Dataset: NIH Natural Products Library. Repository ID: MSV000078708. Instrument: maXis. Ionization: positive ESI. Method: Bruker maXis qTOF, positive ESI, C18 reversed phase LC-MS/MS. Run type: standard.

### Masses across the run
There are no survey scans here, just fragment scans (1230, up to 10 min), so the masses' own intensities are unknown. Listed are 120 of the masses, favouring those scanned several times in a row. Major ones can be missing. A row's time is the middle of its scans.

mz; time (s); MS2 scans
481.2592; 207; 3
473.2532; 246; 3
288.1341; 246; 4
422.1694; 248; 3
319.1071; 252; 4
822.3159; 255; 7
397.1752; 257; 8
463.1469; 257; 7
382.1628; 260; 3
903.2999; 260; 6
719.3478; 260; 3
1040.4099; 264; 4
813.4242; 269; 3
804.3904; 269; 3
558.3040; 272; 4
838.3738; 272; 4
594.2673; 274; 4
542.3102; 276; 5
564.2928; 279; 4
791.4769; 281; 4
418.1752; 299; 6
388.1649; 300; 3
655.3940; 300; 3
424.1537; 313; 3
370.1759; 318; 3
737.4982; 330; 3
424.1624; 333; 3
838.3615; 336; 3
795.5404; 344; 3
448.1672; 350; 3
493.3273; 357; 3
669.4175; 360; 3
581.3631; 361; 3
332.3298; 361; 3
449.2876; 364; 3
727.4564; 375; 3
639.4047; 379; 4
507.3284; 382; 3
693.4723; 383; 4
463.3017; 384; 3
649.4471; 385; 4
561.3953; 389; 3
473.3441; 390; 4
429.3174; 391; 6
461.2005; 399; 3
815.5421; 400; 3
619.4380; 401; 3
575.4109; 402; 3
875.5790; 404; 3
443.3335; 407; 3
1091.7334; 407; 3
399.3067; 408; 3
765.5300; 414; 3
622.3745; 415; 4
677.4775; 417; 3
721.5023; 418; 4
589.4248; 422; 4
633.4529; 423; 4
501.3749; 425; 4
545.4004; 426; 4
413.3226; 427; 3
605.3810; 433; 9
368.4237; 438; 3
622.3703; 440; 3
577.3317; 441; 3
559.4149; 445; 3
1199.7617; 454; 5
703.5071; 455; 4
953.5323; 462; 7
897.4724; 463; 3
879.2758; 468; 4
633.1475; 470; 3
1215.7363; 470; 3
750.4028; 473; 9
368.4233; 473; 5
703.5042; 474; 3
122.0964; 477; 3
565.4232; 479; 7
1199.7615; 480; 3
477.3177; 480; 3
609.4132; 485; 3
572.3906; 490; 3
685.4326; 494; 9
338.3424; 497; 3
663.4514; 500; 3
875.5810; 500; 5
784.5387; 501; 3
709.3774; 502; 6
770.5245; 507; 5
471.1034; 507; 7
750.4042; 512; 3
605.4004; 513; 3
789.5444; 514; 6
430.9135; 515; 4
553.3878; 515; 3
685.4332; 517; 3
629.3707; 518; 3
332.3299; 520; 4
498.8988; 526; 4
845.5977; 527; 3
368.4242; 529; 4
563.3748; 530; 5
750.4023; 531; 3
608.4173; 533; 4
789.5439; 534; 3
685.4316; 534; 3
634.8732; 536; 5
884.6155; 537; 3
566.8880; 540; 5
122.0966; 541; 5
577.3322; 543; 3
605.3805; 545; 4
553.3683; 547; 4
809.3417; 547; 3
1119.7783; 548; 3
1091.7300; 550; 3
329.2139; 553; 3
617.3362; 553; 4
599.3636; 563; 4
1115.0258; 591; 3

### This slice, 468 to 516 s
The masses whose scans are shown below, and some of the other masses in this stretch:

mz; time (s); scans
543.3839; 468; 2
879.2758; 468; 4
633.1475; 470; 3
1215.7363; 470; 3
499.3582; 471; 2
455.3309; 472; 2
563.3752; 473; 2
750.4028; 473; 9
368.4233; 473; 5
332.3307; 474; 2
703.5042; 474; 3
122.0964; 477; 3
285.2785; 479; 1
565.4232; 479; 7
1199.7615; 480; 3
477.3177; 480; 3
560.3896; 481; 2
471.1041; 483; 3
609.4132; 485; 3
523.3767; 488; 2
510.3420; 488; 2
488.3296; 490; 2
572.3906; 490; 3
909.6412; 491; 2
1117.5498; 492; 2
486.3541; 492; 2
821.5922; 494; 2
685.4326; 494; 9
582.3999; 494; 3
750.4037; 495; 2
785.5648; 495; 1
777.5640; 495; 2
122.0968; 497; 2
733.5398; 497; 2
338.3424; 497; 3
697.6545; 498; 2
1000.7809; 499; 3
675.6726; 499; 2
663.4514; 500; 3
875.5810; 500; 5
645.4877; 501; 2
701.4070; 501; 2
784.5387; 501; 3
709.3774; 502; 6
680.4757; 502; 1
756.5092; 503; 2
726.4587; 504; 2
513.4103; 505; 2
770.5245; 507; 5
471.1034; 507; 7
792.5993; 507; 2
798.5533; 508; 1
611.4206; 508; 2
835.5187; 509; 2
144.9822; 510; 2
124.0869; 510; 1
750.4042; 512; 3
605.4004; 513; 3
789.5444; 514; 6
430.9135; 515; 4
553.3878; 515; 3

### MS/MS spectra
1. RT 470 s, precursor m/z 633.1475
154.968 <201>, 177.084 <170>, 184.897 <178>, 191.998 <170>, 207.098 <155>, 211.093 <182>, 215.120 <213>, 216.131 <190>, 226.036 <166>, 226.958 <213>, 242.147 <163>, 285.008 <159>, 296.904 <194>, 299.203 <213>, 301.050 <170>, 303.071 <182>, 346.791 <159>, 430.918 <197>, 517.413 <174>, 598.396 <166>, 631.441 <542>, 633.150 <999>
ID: Best ion formula, uncertain: C27H30NaO16+. This scan alone may not settle the call.

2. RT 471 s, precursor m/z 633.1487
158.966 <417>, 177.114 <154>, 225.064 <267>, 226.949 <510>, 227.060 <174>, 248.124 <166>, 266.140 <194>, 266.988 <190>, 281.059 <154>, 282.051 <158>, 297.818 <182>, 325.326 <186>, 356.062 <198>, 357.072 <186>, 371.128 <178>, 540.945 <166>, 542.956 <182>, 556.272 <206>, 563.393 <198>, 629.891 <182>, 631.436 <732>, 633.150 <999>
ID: Best ion formula, uncertain: C27H30NaO16+. This scan alone may not settle the call.

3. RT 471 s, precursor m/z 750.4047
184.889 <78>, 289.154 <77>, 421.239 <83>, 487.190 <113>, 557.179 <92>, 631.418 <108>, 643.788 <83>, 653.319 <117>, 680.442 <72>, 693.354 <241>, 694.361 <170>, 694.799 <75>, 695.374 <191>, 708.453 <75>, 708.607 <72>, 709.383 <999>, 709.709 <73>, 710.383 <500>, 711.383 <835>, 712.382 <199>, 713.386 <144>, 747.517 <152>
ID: Candidate ion formulas, none certain: C39H60NO13+, score 0.18. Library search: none.

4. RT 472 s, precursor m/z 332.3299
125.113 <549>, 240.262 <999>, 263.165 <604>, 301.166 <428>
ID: Best ion formula, uncertain: C23H42N+. Some main peaks are unassigned, so the spectrum may be mixed.

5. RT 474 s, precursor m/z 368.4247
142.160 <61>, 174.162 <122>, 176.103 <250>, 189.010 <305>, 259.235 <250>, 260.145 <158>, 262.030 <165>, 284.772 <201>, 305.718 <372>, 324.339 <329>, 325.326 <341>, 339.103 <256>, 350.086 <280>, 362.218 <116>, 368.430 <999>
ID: Small ions: 142.160 C9H20N+. No confident formula. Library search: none.

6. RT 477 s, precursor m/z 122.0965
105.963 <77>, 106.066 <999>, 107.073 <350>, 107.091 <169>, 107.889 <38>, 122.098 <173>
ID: C8H12N+; most likely C8H11N as [M+H]+. No structure assigned. (p = 0.98).
Chance of each structure for C8H11N [M+H]+: N,N-Dimethylaniline, CN(C)c1ccccc1, p=33%; other, p=67%
Peak formulas, by exact mass: 122.098 = precursor; 106.066 = C7H8N+ (CH4 lost)

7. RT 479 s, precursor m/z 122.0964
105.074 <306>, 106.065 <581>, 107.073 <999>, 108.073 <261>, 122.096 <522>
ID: C8H12N+; most likely C8H11N as [M+H]+. No structure assigned. (p = 0.96).
Chance of each structure for C8H11N [M+H]+: N,N-Dimethylaniline, CN(C)c1ccccc1, p=16%; 3,4-Dimethylaniline, Cc1ccc(N)cc1C, p=7%; 2,6-Xylidine, Cc1cccc(C)c1N, p=6%; 2,5-Xylidine, Cc1ccc(C)c(N)c1, p=5%; 2,4-Dimethylaniline, Cc1ccc(N)c(C)c1, p=4%; other, p=62%
Peak formulas, by exact mass: 122.096 = precursor; 106.065 = C7H8N+ (CH4 lost)

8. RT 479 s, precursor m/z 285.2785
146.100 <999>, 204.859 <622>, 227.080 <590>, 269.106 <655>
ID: Best ion formula, uncertain: C18H37O2+. Some main peaks are unassigned, so the spectrum may be mixed.

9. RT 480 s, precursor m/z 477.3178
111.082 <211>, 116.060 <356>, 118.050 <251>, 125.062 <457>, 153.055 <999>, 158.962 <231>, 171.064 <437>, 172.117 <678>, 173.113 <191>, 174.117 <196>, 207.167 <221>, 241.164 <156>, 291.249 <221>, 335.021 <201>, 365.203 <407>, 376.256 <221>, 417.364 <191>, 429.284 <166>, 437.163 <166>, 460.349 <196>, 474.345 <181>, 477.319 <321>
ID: Best ion formula, uncertain: C26H46NaO6+. This scan alone may not settle the call.

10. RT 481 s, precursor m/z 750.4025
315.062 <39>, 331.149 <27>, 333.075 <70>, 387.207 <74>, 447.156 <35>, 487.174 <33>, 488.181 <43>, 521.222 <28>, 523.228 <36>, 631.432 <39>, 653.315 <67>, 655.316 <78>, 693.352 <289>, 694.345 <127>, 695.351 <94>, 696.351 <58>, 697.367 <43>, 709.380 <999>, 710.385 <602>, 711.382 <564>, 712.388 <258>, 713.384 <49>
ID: Mass differences fit C4H8 to 694.345. Candidate ion formulas, none certain: C39H60NO13+, score 0.16; C37H61NNaO13+, score 0.10. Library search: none.

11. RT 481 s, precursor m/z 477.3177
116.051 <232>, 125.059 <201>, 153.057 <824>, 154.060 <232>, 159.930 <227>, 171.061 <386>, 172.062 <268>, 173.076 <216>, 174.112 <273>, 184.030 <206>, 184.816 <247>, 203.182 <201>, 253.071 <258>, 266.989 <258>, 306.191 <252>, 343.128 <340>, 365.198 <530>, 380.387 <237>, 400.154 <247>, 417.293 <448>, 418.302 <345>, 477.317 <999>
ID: Best ion formula, uncertain: C26H46NaO6+. This scan alone may not settle the call. Some main peaks are unassigned, so the spectrum may be mixed.

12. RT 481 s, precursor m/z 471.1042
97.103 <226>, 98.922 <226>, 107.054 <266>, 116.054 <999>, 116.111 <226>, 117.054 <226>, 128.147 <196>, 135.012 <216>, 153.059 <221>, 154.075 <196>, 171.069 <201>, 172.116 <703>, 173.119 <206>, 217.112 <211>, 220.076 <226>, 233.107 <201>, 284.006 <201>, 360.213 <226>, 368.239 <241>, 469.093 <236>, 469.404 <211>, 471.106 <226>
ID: Small ions: 97.103 C7H13+. Candidate ion formulas, none certain: C19H23N2O10S+, score 0.09. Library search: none.

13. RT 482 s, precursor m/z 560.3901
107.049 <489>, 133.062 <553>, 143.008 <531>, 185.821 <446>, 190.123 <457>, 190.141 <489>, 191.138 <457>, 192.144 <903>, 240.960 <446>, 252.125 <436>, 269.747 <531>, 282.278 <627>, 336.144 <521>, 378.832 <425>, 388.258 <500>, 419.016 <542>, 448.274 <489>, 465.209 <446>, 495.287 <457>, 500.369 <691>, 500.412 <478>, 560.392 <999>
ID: Best ion formula, uncertain: C31H55NNaO6+. This scan alone may not settle the call.

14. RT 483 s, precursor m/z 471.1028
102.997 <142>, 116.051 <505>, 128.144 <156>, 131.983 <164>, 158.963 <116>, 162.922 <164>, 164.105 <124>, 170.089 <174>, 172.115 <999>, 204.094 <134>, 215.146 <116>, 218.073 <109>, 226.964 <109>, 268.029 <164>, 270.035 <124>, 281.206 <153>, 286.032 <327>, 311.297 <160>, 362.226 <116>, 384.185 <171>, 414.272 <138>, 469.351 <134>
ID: Mass differences fit C8H13NO5 to 268.029. Small ions: 128.144 C8H18N+. No confident formula. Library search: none.

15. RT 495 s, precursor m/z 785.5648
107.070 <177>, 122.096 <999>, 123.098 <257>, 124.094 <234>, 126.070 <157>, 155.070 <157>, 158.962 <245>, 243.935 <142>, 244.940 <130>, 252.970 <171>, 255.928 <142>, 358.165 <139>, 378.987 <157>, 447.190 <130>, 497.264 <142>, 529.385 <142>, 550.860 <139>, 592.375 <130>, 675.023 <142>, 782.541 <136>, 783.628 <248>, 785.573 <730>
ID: Small ions: 107.070 C4H11O3+. No confident formula. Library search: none.

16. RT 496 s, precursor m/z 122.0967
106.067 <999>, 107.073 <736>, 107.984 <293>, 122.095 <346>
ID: C8H12N+; most likely C8H11N as [M+H]+. No structure assigned. (p = 0.98).
Chance of each structure for C8H11N [M+H]+: N,N-Dimethylaniline, CN(C)c1ccccc1, p=49%; 2,4,6-Trimethylpyridine, Cc1cc(C)nc(C)c1, p=10%; 2-Ethyl-5-methylpyridine, CCc1ccc(C)cn1, p=4%; other, p=37%
Peak formulas, by exact mass: 106.067 = C7H8N+ (CH4 lost)

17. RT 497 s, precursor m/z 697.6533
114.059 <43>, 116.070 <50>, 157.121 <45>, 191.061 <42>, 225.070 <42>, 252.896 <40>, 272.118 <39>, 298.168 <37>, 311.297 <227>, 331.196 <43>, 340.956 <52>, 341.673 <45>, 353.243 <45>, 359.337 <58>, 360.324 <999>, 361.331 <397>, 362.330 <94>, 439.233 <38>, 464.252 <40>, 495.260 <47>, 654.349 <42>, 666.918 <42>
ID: Best ion formula, uncertain: C44H86N2NaO2+. This ion alone may not settle the call. (p = 0.84).
Peak formulas, by exact mass: 359.337 = C22H44N2Na+; 311.297 = C20H39O2+; 116.070 = C5H10NO2+

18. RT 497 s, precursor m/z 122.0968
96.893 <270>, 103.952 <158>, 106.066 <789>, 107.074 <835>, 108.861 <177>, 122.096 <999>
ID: C8H12N+; most likely C8H11N as [M+H]+. No structure assigned. (p = 0.96).
Chance of each structure for C8H11N [M+H]+: N,N-Dimethylaniline, CN(C)c1ccccc1, p=35%; 2,4,6-Trimethylpyridine, Cc1cc(C)nc(C)c1, p=11%; other, p=54%
Peak formulas, by exact mass: 122.096 = precursor; 106.066 = C7H8N+ (CH4 lost)

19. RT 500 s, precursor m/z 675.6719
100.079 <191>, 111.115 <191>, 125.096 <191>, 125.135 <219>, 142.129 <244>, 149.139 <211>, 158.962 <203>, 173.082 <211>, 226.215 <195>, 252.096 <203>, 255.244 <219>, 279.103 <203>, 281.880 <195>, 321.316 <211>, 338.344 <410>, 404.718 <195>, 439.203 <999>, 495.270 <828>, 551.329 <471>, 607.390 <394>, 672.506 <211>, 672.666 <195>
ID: Best ion formula, uncertain: C44H87N2O2+. This scan alone may not settle the call. Some main peaks are unassigned, so the spectrum may be mixed.

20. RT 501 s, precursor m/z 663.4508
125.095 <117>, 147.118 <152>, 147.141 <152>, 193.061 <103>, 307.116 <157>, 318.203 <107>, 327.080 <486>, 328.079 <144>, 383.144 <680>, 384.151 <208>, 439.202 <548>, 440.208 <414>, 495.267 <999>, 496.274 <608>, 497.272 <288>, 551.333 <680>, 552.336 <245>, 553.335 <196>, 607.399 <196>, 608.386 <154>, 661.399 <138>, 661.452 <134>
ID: Ion formula C42H64O4P+; adduct and structure open. (p = 0.98).
Peak formulas, by exact mass: 607.399 = C38H56O4P+ (C4H8 lost); 551.333 = C34H48O4P+; 495.267 = C30H40O4P+; 439.202 = C26H32O4P+; 383.144 = C22H24O4P+; 193.061 = C7H14O4P+; 147.118 = C11H15+; 125.095 = C8H13O+

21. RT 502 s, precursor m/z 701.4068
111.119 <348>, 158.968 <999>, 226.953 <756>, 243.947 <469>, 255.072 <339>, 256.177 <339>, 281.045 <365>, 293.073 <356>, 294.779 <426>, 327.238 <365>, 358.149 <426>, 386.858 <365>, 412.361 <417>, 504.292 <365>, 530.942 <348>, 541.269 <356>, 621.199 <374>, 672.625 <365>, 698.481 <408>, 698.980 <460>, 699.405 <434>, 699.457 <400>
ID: Best ion formula, uncertain: C42H63KO4P+. This ion alone may not settle the call. Some main peaks are unassigned, so the spectrum may be mixed.

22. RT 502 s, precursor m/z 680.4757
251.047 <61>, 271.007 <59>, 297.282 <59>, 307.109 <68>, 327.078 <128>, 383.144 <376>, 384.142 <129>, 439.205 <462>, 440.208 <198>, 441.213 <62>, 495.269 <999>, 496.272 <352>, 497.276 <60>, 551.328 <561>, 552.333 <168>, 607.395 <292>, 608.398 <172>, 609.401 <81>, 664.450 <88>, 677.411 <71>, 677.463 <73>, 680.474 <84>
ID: Likely Tris(2,4-di-tert-butylphenyl)phosphate, CC(C)(C)c1ccc(OP(=O)(Oc2ccc(C(C)(C)C)cc2C(C)(C)C)Oc2ccc(C(C)(C)C)cc2C(C)(C)C)c(C(C)(C)C)c1 (C42H63O4P, [M+NH4]+). (p = 0.82). Class: Organic phosphoric acids and derivatives.
Chance of each structure for C42H63O4P [M+NH4]+: Tris(2,4-di-tert-butylphenyl)phosphate, CC(C)(C)c1ccc(OP(=O)(Oc2ccc(C(C)(C)C)cc2C(C)(C)C)Oc2ccc(C(C)(C)C)cc2C(C)(C)C)c(C(C)(C)C)c1, p=82%; other, p=18%
Peak formulas, by exact mass: 664.450 = C41H63NO4P+ (CH4 lost); 607.395 = C38H56O4P+ (C4H11N lost); 551.328 = C34H48O4P+; 495.269 = C30H40O4P+; 439.205 = C26H32O4P+; 383.144 = C22H24O4P+; 307.109 = C16H20O4P+

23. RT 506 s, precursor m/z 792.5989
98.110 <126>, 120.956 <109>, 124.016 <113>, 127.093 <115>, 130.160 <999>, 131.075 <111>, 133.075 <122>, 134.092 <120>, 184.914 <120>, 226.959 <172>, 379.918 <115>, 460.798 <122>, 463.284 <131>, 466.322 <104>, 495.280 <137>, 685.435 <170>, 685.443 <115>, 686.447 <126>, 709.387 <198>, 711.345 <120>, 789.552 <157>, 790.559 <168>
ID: Small ions: 130.160 C8H20N+. No confident formula. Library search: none.

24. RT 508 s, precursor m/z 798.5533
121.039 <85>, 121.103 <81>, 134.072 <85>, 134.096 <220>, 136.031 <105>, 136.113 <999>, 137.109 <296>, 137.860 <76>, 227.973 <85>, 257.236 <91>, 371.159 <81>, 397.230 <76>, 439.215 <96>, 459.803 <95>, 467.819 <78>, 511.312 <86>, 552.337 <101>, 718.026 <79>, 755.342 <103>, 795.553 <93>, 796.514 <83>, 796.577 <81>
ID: Small ions: 137.109 C8H13N2+, 136.113 C9H14N+, 121.103 C9H13+. No confident formula. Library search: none.

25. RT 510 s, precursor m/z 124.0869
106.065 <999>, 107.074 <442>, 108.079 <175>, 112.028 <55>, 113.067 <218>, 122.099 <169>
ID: Best ion formula, uncertain: C6H10N3+. This scan alone may not settle the call. Some main peaks are unassigned, so the spectrum may be mixed.

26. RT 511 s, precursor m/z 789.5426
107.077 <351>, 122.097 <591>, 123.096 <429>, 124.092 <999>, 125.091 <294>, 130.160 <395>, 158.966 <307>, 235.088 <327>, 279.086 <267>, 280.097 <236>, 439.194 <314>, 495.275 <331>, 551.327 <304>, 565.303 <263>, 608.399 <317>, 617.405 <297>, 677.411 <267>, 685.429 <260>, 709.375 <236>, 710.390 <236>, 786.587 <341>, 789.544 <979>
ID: Small ions: 130.160 C8H20N+. No confident formula. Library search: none.

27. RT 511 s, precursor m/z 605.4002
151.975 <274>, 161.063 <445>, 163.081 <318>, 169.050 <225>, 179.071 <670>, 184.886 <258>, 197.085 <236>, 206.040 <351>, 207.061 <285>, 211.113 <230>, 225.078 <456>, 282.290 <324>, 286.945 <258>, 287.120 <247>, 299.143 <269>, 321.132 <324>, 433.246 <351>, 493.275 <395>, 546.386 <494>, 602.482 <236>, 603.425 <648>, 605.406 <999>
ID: C33H58NaO8+; most likely C33H58O8 as [M+Na]+. No structure assigned. This scan alone may not settle the call. (p = 0.72).
Peak formulas, by exact mass: 605.406 = precursor; 493.275 = C25H42NaO8+; 225.078 = C11H13O5+; 211.113 = C15H15O+; 207.061 = C9H12NaO4+; 179.071 = C10H11O3+

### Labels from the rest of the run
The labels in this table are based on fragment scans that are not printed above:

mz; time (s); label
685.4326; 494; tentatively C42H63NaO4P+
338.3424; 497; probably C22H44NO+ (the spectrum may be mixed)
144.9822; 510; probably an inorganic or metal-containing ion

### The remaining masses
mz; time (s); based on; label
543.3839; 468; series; probably a PEG-type polymer or detergent, one of a series with steps of C2H4O
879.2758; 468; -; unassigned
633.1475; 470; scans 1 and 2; tentatively C27H30NaO16+
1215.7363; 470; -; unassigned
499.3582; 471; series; probably a PEG-type polymer or detergent, one of a series with steps of C2H4O
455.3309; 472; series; probably a PEG-type polymer or detergent, one of a series with steps of C2H4O
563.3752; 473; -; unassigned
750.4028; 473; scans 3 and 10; unassigned
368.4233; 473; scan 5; unassigned
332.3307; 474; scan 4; tentatively C23H42N+ (the spectrum may be mixed)
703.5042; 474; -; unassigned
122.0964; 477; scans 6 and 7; probably C8H11N [M+H]+
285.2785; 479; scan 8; tentatively C18H37O2+ (the spectrum may be mixed)
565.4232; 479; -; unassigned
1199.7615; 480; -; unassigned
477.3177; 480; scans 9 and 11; tentatively C26H46NaO6+
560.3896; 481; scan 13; tentatively C31H55NNaO6+
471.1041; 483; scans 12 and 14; unassigned
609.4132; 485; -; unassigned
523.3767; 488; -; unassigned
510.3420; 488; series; probably a PEG-type polymer or detergent, one of a series with steps of C2H4O
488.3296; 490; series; probably a PEG-type polymer or detergent, one of a series with steps of C2H4O
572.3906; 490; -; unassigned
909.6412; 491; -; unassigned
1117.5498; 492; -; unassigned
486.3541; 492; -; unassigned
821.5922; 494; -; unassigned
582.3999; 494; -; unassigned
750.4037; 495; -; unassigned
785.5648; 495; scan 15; unassigned
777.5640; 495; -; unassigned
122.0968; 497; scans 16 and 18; probably C8H11N [M+H]+
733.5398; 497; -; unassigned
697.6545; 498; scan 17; tentatively C44H86N2NaO2+
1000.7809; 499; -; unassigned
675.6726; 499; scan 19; tentatively C44H87N2O2+ (the spectrum may be mixed)
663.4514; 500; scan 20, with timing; probably [M+H]+ of the molecule that gives 680.4757 (likely Tris(2,4-di-tert-butylphenyl)phosphate), usually a lab contaminant
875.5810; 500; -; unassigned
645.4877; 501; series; probably a PEG-type polymer or detergent, one of a series with steps of C2H4O
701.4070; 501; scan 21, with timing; probably [M+K]+ of the molecule that gives 680.4757 (likely Tris(2,4-di-tert-butylphenyl)phosphate), usually a lab contaminant
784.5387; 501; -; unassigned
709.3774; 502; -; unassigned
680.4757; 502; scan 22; likely Tris(2,4-di-tert-butylphenyl)phosphate, C42H63O4P [M+NH4]+, usually a lab contaminant
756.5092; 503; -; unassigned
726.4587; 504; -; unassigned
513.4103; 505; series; probably a PEG-type polymer or detergent, one of a series with steps of C2H4O
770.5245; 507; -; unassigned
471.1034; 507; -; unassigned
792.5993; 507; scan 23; unassigned
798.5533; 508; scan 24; unassigned
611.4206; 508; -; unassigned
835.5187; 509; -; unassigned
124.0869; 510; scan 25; tentatively C6H10N3+ (the spectrum may be mixed)
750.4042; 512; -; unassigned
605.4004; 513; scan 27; probably C33H58O8 [M+Na]+
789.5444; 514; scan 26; unassigned
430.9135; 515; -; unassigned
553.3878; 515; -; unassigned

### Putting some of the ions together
- At 502 s, 3 masses probably come from one molecule, likely Tris(2,4-di-tert-butylphenyl)phosphate (C42H63O4P), usually a lab contaminant: 680.4757 [M+NH4]+, 663.4514 [M+H]+ and 701.4070 [M+K]+.